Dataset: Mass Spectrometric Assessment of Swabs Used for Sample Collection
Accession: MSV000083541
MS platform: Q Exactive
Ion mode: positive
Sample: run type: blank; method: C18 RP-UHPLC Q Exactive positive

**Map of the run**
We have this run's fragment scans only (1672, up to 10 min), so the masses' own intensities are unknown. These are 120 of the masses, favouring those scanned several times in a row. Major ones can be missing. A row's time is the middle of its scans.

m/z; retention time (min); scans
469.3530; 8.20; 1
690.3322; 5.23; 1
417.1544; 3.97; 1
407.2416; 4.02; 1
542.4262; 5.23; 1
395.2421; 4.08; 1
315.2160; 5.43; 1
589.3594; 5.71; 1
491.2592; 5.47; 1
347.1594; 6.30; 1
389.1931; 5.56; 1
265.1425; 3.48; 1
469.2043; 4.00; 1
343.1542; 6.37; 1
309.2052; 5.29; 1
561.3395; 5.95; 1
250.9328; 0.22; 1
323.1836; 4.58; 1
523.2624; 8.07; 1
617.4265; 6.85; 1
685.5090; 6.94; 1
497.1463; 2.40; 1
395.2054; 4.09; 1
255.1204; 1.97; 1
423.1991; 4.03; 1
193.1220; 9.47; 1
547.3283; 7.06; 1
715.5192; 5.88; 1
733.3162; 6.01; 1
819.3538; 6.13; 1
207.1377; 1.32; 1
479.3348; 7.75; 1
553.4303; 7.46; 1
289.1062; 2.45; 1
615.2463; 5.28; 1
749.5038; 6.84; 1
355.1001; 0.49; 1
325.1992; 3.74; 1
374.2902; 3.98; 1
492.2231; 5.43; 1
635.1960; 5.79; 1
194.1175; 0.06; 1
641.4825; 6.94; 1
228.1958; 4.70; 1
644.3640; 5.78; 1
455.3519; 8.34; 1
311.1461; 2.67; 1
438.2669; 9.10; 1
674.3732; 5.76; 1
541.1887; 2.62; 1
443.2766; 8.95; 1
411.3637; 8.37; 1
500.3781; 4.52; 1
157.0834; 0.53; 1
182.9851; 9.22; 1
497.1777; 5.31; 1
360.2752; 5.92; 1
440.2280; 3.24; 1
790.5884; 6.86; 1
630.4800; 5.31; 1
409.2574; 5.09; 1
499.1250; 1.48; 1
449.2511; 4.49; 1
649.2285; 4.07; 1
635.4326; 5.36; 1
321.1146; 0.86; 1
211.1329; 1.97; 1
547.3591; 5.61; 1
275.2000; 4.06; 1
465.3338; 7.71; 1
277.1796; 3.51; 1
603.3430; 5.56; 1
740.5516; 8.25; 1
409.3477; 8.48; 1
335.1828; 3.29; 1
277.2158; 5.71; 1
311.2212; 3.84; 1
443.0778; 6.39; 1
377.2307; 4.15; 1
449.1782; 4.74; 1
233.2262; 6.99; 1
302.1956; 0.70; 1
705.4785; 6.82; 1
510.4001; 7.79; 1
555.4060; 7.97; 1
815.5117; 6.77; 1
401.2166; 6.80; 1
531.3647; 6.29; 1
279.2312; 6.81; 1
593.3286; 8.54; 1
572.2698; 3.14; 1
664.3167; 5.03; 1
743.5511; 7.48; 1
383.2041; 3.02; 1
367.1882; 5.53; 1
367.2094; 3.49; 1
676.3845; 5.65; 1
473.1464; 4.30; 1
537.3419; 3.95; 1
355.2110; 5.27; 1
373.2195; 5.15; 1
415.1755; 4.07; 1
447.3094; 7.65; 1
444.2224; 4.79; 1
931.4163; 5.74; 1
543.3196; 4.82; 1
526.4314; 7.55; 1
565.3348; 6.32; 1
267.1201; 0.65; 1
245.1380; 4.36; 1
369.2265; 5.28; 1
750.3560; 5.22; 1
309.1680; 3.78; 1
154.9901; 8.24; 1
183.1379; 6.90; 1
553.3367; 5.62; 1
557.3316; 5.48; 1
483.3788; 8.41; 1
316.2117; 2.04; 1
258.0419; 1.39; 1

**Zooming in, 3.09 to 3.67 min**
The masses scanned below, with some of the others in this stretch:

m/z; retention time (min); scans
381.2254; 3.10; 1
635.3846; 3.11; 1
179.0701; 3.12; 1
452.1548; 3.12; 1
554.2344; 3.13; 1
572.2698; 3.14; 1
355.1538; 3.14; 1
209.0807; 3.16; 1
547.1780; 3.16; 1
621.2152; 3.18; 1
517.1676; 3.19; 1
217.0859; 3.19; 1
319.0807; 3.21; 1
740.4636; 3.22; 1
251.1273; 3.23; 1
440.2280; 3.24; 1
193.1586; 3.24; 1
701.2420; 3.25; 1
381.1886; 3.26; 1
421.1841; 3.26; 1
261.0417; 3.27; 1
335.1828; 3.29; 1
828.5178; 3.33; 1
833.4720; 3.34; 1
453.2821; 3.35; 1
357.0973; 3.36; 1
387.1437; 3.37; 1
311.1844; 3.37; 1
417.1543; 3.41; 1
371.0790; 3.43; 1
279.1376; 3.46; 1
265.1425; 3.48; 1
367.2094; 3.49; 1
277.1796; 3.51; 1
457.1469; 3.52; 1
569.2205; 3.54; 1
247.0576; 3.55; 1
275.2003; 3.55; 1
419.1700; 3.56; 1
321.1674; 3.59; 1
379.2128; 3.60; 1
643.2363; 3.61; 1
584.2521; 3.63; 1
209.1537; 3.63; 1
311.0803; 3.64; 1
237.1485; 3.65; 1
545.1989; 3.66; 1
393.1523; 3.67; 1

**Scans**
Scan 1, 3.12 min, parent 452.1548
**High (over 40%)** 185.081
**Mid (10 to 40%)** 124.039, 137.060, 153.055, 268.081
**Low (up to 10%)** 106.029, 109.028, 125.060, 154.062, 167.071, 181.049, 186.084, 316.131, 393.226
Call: Ion formula C21H26NO10+; adduct and structure open. Confidence 0.90.
Fragment ions:
  106.029 C6H4NO+
  109.028 C6H5O2+
  124.039 C6H6NO2+
  137.060 C8H9O2+
  153.055 C8H9O3+
  167.071 C9H11O3+
  185.081 C9H13O4+
  268.081 C12H14NO6+

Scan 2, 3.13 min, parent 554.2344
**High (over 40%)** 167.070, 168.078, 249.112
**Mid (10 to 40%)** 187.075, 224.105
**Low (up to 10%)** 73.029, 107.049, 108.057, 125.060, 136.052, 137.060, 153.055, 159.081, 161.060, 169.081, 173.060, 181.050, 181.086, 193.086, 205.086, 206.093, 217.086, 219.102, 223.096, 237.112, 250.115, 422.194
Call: By mass alone: 153.055 C8H9O3+, 107.049 C7H7O+. No confident formula. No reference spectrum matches.

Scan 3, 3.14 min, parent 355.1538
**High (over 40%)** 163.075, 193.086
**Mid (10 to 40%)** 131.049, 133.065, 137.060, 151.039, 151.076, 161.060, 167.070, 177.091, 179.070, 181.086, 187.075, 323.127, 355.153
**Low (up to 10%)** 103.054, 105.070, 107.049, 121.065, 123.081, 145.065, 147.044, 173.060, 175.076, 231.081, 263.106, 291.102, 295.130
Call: Ion formula C21H23O5+; adduct and structure open. Confidence 0.98.
Fragment ions:
  103.054 C8H7+
  105.070 C8H9+
  107.049 C7H7O+
  121.065 C8H9O+
  123.081 C8H11O+
  131.049 C9H7O+
  133.065 C9H9O+
  137.060 C8H9O2+
  145.065 C10H9O+
  147.044 C9H7O2+
  151.039 C8H7O3+
  151.076 C9H11O2+
  161.060 C10H9O2+
  163.075 C10H11O2+
  167.070 C9H11O3+
  173.060 C11H9O2+
  175.076 C11H11O2+
  177.091 C11H13O2+
  179.070 C10H11O3+
  181.086 C10H13O3+
  187.075 C12H11O2+
  193.086 C11H13O3+
  263.106 C18H15O2+ (loss of C3H8O3)
  291.102 C19H15O3+
  323.127 C20H19O4+ (loss of CH4O)
  355.153 precursor

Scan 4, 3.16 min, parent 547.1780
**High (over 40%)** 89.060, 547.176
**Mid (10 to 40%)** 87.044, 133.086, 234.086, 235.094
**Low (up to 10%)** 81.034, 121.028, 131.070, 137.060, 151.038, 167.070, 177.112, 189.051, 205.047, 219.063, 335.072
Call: C25H32NaO12+; most likely C25H32O12 as [M+Na]+. No structure assigned. Confidence 0.95.
Fragment ions:
  87.044 C4H7O2+
  89.060 C4H9O2+
  121.028 C7H5O2+
  133.086 C6H13O3+
  167.070 C9H11O3+
  177.112 C8H17O4+
  219.063 C10H12NaO4+
  234.086 C11H15NaO4+•
  235.094 C11H16NaO4+
  547.176 precursor
Ranked candidates for C25H32O12 [M+Na]+:
  COc1cc(C(=O)OCC2OC(Oc3c(OC)cc(CCCO)cc3OC)C(O)C(O)C2O)ccc1O (in silico) (21%)
  not listed (79%)

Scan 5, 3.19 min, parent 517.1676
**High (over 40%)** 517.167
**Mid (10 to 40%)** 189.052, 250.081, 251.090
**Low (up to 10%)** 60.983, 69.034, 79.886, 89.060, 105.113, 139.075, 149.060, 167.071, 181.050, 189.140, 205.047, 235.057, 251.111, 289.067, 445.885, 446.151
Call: C24H30NaO11+; most likely C24H30O11 as [M+Na]+. No structure assigned. Confidence 0.90.
Fragment ions:
  69.034 C4H5O+
  89.060 C4H9O2+
  139.075 C8H11O2+
  149.060 C9H9O2+
  167.071 C9H11O3+
  181.050 C9H9O4+
  189.052 C9H10NaO3+
  205.047 C9H10NaO4+
  235.057 C10H12NaO5+
  250.081 C11H15NaO5+•
  289.067 C13H14NaO6+
  517.167 precursor
Ranked candidates for C24H30O11 [M+Na]+:
  COc1cc(CC(O)CO)cc(OC)c1OC1OC(COC(=O)c2ccccc2)C(O)C(O)C1O (in silico) (13%)
  not listed (87%)

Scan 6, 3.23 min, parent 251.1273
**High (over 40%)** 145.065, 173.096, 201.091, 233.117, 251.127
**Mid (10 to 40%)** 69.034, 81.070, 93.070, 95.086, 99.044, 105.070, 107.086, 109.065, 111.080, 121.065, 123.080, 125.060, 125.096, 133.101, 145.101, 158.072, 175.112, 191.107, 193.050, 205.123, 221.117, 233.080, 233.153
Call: Ion formula C14H19O4+; adduct and structure open. Confidence 1.00.
Fragment ions:
  69.034 C4H5O+
  81.070 C6H9+
  93.070 C7H9+
  95.086 C7H11+
  99.044 C5H7O2+
  105.070 C8H9+
  107.086 C8H11+
  109.065 C7H9O+
  111.080 C7H11O+
  121.065 C8H9O+
  123.080 C8H11O+
  125.060 C7H9O2+
  125.096 C8H13O+
  133.101 C10H13+
  145.065 C10H9O+
  145.101 C11H13+
  158.072 C11H10O+•
  173.096 C12H13O+ (loss of C2H6O3)
  175.112 C12H15O+ (loss of C2H4O3)
  191.107 C12H15O2+ (loss of C2H4O2)
  193.050 C10H9O4+ (loss of C4H10)
  201.091 C13H13O2+
  205.123 C13H17O2+ (loss of CH2O2)
  221.117 C13H17O3+ (loss of CH2O)
  233.117 C14H17O3+ (loss of H2O)
  251.127 precursor

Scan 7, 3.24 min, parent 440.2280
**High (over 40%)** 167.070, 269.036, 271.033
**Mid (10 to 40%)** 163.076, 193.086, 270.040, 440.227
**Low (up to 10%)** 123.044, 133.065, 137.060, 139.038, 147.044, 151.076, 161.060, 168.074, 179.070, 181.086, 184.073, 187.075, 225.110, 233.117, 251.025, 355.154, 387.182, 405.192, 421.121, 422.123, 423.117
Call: Ion formula probably C22H34NO8+. Confidence 0.55.
Fragment ions:
  123.044 C7H7O2+
  151.076 C9H11O2+
  161.060 C10H9O2+
  163.076 C10H11O2+
  167.070 C9H11O3+
  181.086 C10H13O3+
  193.086 C11H13O3+
  233.117 C14H17O3+
  271.033 C10H9NO8+•
  355.154 C21H23O5+
  405.192 C22H29O7+ (loss of H2O + NH3)
  440.227 precursor

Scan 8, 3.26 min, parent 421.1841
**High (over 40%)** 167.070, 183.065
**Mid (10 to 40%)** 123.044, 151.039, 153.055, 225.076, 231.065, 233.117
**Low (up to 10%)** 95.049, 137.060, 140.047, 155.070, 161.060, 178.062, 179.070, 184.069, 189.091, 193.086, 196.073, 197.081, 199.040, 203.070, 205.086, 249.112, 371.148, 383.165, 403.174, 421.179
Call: C22H29O8+; most likely C22H28O8 as [M+H]+. No structure assigned. Confidence 0.91.
Fragment ions:
  123.044 C7H7O2+
  137.060 C8H9O2+
  151.039 C8H7O3+
  153.055 C8H9O3+
  167.070 C9H11O3+
  179.070 C10H11O3+
  183.065 C9H11O4+
  193.086 C11H13O3+
  203.070 C12H11O3+
  225.076 C11H13O5+
  231.065 C13H11O4+
  233.117 C14H17O3+
  249.112 C14H17O4+
  403.174 C22H27O7+ (loss of H2O)
Ranked candidates for C22H28O8 [M+H]+:
  COc1cc(CC2COCC2Cc2cc(OC)c(O)c(OC)c2O)cc(OC)c1O (in silico) (16%)
  not listed (84%)

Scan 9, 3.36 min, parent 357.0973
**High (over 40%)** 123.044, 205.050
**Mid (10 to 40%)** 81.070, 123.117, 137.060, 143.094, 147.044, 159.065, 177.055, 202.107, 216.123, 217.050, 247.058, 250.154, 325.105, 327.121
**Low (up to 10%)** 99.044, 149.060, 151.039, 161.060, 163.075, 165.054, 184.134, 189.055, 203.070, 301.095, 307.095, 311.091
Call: C19H17O7+; most likely C19H16O7 as [M+H]+. No structure assigned. Confidence 0.97.
Fragment ions:
  81.070 C6H9+
  99.044 C5H7O2+
  123.044 C7H7O2+
  137.060 C8H9O2+
  147.044 C9H7O2+
  149.060 C9H9O2+
  151.039 C8H7O3+
  159.065 C7H11O4+
  161.060 C10H9O2+
  163.075 C10H11O2+
  165.054 C9H9O3+
  177.055 C10H9O3+
  189.055 C11H9O3+
  203.070 C12H11O3+
  205.050 C11H9O4+
  217.050 C12H9O4+
  311.091 C18H15O5+ (loss of CH2O2)

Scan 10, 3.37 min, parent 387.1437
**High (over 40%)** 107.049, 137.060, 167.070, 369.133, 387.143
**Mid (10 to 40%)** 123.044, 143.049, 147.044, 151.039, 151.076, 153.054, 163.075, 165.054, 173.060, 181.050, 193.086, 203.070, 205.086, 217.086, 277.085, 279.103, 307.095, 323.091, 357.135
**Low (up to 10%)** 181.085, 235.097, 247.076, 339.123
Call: Ion formula probably C21H23O7+. Confidence 0.89.
Fragment ions:
  107.049 C7H7O+
  123.044 C7H7O2+
  137.060 C8H9O2+
  143.049 C10H7O+
  147.044 C9H7O2+
  151.039 C8H7O3+
  151.076 C9H11O2+
  153.054 C8H9O3+
  163.075 C10H11O2+
  165.054 C9H9O3+
  167.070 C9H11O3+
  173.060 C11H9O2+
  181.050 C9H9O4+
  181.085 C10H13O3+
  193.086 C11H13O3+
  203.070 C12H11O3+
  205.086 C12H13O3+
  217.086 C13H13O3+
  235.097 C13H15O4+
  277.085 C18H13O3+
  307.095 C19H15O4+
  323.091 C19H15O5+
  339.123 C20H19O5+ (loss of CH4O2)
  357.135 C20H21O6+ (loss of CH2O)
  369.133 C21H21O6+ (loss of H2O)
  387.143 precursor

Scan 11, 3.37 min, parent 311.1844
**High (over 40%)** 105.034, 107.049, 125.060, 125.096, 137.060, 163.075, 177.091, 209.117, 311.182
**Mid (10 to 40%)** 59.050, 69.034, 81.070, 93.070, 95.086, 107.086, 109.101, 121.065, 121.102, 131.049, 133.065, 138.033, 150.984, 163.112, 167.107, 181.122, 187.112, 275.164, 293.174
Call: Ion formula probably C17H27O5+. Confidence 0.63.
Fragment ions:
  59.050 C3H7O+
  69.034 C4H5O+
  81.070 C6H9+
  93.070 C7H9+
  95.086 C7H11+
  105.034 C7H5O+
  107.049 C7H7O+
  107.086 C8H11+
  109.101 C8H13+
  121.065 C8H9O+
  121.102 C9H13+
  125.060 C7H9O2+
  125.096 C8H13O+
  131.049 C9H7O+
  133.065 C9H9O+
  137.060 C8H9O2+
  163.075 C10H11O2+
  163.112 C11H15O+
  167.107 C10H15O2+
  177.091 C11H13O2+
  181.122 C11H17O2+
  209.117 C12H17O3+
  275.164 C17H23O3+ (loss of 2 H2O)
  293.174 C17H25O4+ (loss of H2O)
  311.182 precursor

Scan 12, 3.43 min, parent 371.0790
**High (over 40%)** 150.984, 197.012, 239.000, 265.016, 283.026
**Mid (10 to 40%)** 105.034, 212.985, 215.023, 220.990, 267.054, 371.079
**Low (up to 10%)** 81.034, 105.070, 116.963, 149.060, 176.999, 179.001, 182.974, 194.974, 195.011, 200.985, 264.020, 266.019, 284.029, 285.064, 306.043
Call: Precursor ion composition C16H19O8S+; no structure assigned.
Fragment ions:
  81.034 C5H5O+
  105.034 C7H5O+
  179.001 C5H7O5S+
  197.012 C5H9O6S+
  212.985 C8H5O5S+
  215.023 C5H11O7S+
  239.000 C10H7O5S+
  265.016 C12H9O5S+
  267.054 C9H15O7S+
  283.026 C12H11O6S+ (loss of C4H8O2)
  371.079 precursor

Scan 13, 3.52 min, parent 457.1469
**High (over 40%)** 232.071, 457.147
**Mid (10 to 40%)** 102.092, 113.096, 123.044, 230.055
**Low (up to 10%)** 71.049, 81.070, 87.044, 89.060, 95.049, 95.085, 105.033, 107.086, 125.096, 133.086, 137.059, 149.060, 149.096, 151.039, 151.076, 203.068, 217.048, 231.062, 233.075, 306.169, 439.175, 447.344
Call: C22H26NaO9+; most likely C22H26O9 as [M+Na]+. No structure assigned. Confidence 0.94.
Fragment ions:
  89.060 C4H9O2+
  113.096 C7H13O+
  123.044 C7H7O2+
  133.086 C6H13O3+
  217.048 C10H10NaO4+
  230.055 C11H11NaO4+•
  231.062 C11H12NaO4+
  232.071 C11H13NaO4+•
  457.147 precursor
Ranked candidates for C22H26O9 [M+Na]+:
  COc1cc(C(=O)C(CO)Oc2c(OC)cc(C=CCO)cc2OC)cc(OC)c1O (in silico) (9%)
  COc1cc(C(O)C(CO)Oc2c(OC)cc(C=CCO)cc2OC)cc2c1OCO2 (in silico) (4%)
  not listed (87%)

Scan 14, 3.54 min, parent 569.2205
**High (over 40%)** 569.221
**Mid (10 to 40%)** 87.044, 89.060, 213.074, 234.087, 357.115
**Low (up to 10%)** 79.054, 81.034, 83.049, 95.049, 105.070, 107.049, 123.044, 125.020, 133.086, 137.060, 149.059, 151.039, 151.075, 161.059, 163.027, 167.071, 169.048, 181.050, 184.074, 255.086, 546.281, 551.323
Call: By mass alone: 167.071 C9H11O3+, 133.086 C6H13O3+, 123.044 C7H7O2+, 107.049 C7H7O+, 105.070 C8H9+, 95.049 C6H7O+, 89.060 C4H9O2+, 87.044 C4H7O2+, 83.049 C5H7O+, 81.034 C5H5O+, 79.054 C6H7+. Often a marker: 133.086 (polyethylene glycol unit), 89.060 (polyethylene glycol unit); isomers are possible. Candidate ion formulas, none certain: C25H38NaO13+, score 0.12. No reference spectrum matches.

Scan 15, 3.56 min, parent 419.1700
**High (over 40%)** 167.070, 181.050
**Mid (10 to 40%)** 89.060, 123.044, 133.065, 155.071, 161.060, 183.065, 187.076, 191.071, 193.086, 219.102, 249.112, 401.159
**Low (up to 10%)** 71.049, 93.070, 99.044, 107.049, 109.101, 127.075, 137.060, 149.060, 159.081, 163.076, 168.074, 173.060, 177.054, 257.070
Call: C22H27O8+; most likely C22H26O8 as [M+H]+. No structure assigned. Confidence 0.92.
Fragment ions:
  71.049 C4H7O+
  89.060 C4H9O2+
  93.070 C7H9+
  99.044 C5H7O2+
  107.049 C7H7O+
  109.101 C8H13+
  123.044 C7H7O2+
  127.075 C7H11O2+
  133.065 C9H9O+
  137.060 C8H9O2+
  149.060 C9H9O2+
  155.071 C8H11O3+
  159.081 C11H11O+
  161.060 C10H9O2+
  163.076 C10H11O2+
  167.070 C9H11O3+
  173.060 C11H9O2+
  177.054 C10H9O3+
  181.050 C9H9O4+
  183.065 C9H11O4+
  187.076 C12H11O2+
  191.071 C11H11O3+
  193.086 C11H13O3+
  219.102 C13H15O3+
  249.112 C14H17O4+
  401.159 C22H25O7+ (loss of H2O)
Ranked candidates for C22H26O8 [M+H]+:
  syringaresinol, COc1cc(C2OCC3C(c4cc(OC)c(O)c(OC)c4)OCC23)cc(OC)c1O (11%)
  COc1cc(C(=O)C2COC(c3cc(OC)c(O)c(OC)c3)C2C)cc(OC)c1O (in silico) (5%)
  not listed (84%)

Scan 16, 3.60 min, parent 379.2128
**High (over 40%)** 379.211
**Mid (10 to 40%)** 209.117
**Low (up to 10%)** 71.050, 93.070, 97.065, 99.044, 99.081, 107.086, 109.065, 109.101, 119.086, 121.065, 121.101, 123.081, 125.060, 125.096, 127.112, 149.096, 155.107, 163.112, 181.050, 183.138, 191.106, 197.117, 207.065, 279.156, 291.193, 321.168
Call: By mass alone: 163.112 C11H15O+, 155.107 C9H15O2+, 149.096 C10H13O+, 127.112 C8H15O+, 125.096 C8H13O+, 125.060 C7H9O2+, 123.081 C8H11O+, 121.101 C9H13+, 121.065 C8H9O+, 119.086 C9H11+, 109.101 C8H13+, 109.065 C7H9O+, 107.086 C8H11+, 99.081 C6H11O+, 99.044 C5H7O2+, 97.065 C6H9O+, 93.070 C7H9+, 71.050 C4H7O+. No confident formula. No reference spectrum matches.

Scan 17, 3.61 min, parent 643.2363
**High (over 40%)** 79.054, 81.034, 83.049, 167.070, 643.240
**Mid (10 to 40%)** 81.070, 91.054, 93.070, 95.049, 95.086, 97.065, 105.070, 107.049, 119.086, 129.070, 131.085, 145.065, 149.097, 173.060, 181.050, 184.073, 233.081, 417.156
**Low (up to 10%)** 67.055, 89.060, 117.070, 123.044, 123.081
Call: C33H39O13+; most likely C33H38O13 as [M+H]+. No structure assigned. Confidence 0.81.
Fragment ions:
  67.055 C5H7+
  79.054 C6H7+
  81.034 C5H5O+
  81.070 C6H9+
  83.049 C5H7O+
  89.060 C4H9O2+
  91.054 C7H7+
  93.070 C7H9+
  95.049 C6H7O+
  95.086 C7H11+
  97.065 C6H9O+
  105.070 C8H9+
  107.049 C7H7O+
  117.070 C9H9+
  119.086 C9H11+
  123.044 C7H7O2+
  123.081 C8H11O+
  129.070 C10H9+
  131.085 C10H11+
  145.065 C10H9O+
  149.097 C10H13O+
  167.070 C9H11O3+
  173.060 C11H9O2+
  181.050 C9H9O4+
  233.081 C13H13O4+
  417.156 C22H25O8+
  643.240 precursor

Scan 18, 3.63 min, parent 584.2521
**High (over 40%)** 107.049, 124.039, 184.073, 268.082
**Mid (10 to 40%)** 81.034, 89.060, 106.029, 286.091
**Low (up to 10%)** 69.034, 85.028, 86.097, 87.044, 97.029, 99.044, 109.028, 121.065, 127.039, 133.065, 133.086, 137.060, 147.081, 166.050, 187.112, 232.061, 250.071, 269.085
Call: By mass alone: 127.039 C6H7O3+, 124.039 C6H6NO2+, 109.028 C6H5O2+, 107.049 C7H7O+, 89.060 C4H9O2+, 86.097 C5H12N+, 85.028 C4H5O2+, 81.034 C5H5O+, 69.034 C4H5O+. Candidate ion formulas, none certain: C28H42NO10S+, score 0.12. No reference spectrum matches.

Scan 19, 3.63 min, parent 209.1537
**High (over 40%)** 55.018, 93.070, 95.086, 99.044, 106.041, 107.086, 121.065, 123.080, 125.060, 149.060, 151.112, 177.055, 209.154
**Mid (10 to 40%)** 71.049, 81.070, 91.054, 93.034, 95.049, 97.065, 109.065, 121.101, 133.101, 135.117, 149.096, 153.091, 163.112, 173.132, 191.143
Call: C13H21O2+; most likely C13H20O2 as [M+H]+. No structure assigned. Confidence 0.91.
Fragment ions:
  55.018 C3H3O+
  71.049 C4H7O+
  81.070 C6H9+
  91.054 C7H7+
  93.034 C6H5O+
  93.070 C7H9+
  95.049 C6H7O+
  95.086 C7H11+
  97.065 C6H9O+
  99.044 C5H7O2+
  106.041 C7H6O+•
  107.086 C8H11+
  109.065 C7H9O+
  121.065 C8H9O+ (loss of C5H12O)
  121.101 C9H13+ (loss of C4H8O2)
  123.080 C8H11O+ (loss of C5H10O)
  125.060 C7H9O2+ (loss of C6H12)
  133.101 C10H13+ (loss of C3H8O2)
  135.117 C10H15+ (loss of C3H6O2)
  149.096 C10H13O+ (loss of C3H8O)
  151.112 C10H15O+ (loss of C3H6O)
  153.091 C9H13O2+ (loss of C4H8)
  163.112 C11H15O+ (loss of C2H6O)
  173.132 C13H17+ (loss of 2 H2O)
  191.143 C13H19O+ (loss of H2O)
  209.154 precursor

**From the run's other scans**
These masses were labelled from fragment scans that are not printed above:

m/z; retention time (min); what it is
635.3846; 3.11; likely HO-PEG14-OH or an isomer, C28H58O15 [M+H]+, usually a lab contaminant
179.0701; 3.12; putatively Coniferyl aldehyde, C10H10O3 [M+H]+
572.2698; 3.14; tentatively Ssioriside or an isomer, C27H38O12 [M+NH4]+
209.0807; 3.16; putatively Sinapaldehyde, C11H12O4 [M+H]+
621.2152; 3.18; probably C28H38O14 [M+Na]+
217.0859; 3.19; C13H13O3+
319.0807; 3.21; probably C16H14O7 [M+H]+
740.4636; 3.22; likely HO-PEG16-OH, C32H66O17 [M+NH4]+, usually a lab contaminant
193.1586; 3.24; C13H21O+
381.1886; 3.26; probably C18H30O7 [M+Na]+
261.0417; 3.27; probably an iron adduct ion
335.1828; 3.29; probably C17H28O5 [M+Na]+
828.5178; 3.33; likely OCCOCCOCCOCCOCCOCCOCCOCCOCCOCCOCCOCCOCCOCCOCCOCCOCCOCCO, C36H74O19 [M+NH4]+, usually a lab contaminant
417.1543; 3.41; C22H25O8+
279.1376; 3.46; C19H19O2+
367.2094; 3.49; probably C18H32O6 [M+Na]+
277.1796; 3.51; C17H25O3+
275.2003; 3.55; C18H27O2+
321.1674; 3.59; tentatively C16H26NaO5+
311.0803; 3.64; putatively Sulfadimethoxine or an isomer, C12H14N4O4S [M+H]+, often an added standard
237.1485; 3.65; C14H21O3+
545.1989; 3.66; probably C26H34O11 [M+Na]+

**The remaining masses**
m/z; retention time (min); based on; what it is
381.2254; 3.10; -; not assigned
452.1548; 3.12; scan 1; C21H26NO10+
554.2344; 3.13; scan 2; not assigned
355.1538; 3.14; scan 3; C21H23O5+
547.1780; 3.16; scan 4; probably C25H32O12 [M+Na]+
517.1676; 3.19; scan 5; probably C24H30O11 [M+Na]+
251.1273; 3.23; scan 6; C14H19O4+
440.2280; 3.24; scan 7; tentatively C22H34NO8+
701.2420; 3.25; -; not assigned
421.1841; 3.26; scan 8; probably C22H28O8 [M+H]+
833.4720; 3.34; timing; probably [M+Na]+ of the molecule that gives 828.5178 (C36H74O19), usually a lab contaminant
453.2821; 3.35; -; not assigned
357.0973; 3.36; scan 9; probably C19H16O7 [M+H]+
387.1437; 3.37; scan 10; tentatively C21H23O7+
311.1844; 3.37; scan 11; tentatively C17H27O5+
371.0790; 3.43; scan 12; C16H19O8S+
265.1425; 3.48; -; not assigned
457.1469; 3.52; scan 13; probably C22H26O9 [M+Na]+
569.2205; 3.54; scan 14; not assigned
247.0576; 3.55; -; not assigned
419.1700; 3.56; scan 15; probably C22H26O8 [M+H]+
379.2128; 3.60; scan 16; not assigned
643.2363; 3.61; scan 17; probably C33H38O13 [M+H]+
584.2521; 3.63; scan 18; not assigned
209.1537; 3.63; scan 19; probably C13H20O2 [M+H]+
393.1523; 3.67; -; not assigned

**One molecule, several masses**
- At 3.33 min, 2 masses probably come from one molecule, likely OCCOCCOCCOCCOCCOCCOCCOCCOCCOCCOCCOCCOCCOCCOCCOCCOCCOCCO (C36H74O19), usually a lab contaminant: 828.5178 [M+NH4]+ and 833.4720 [M+Na]+.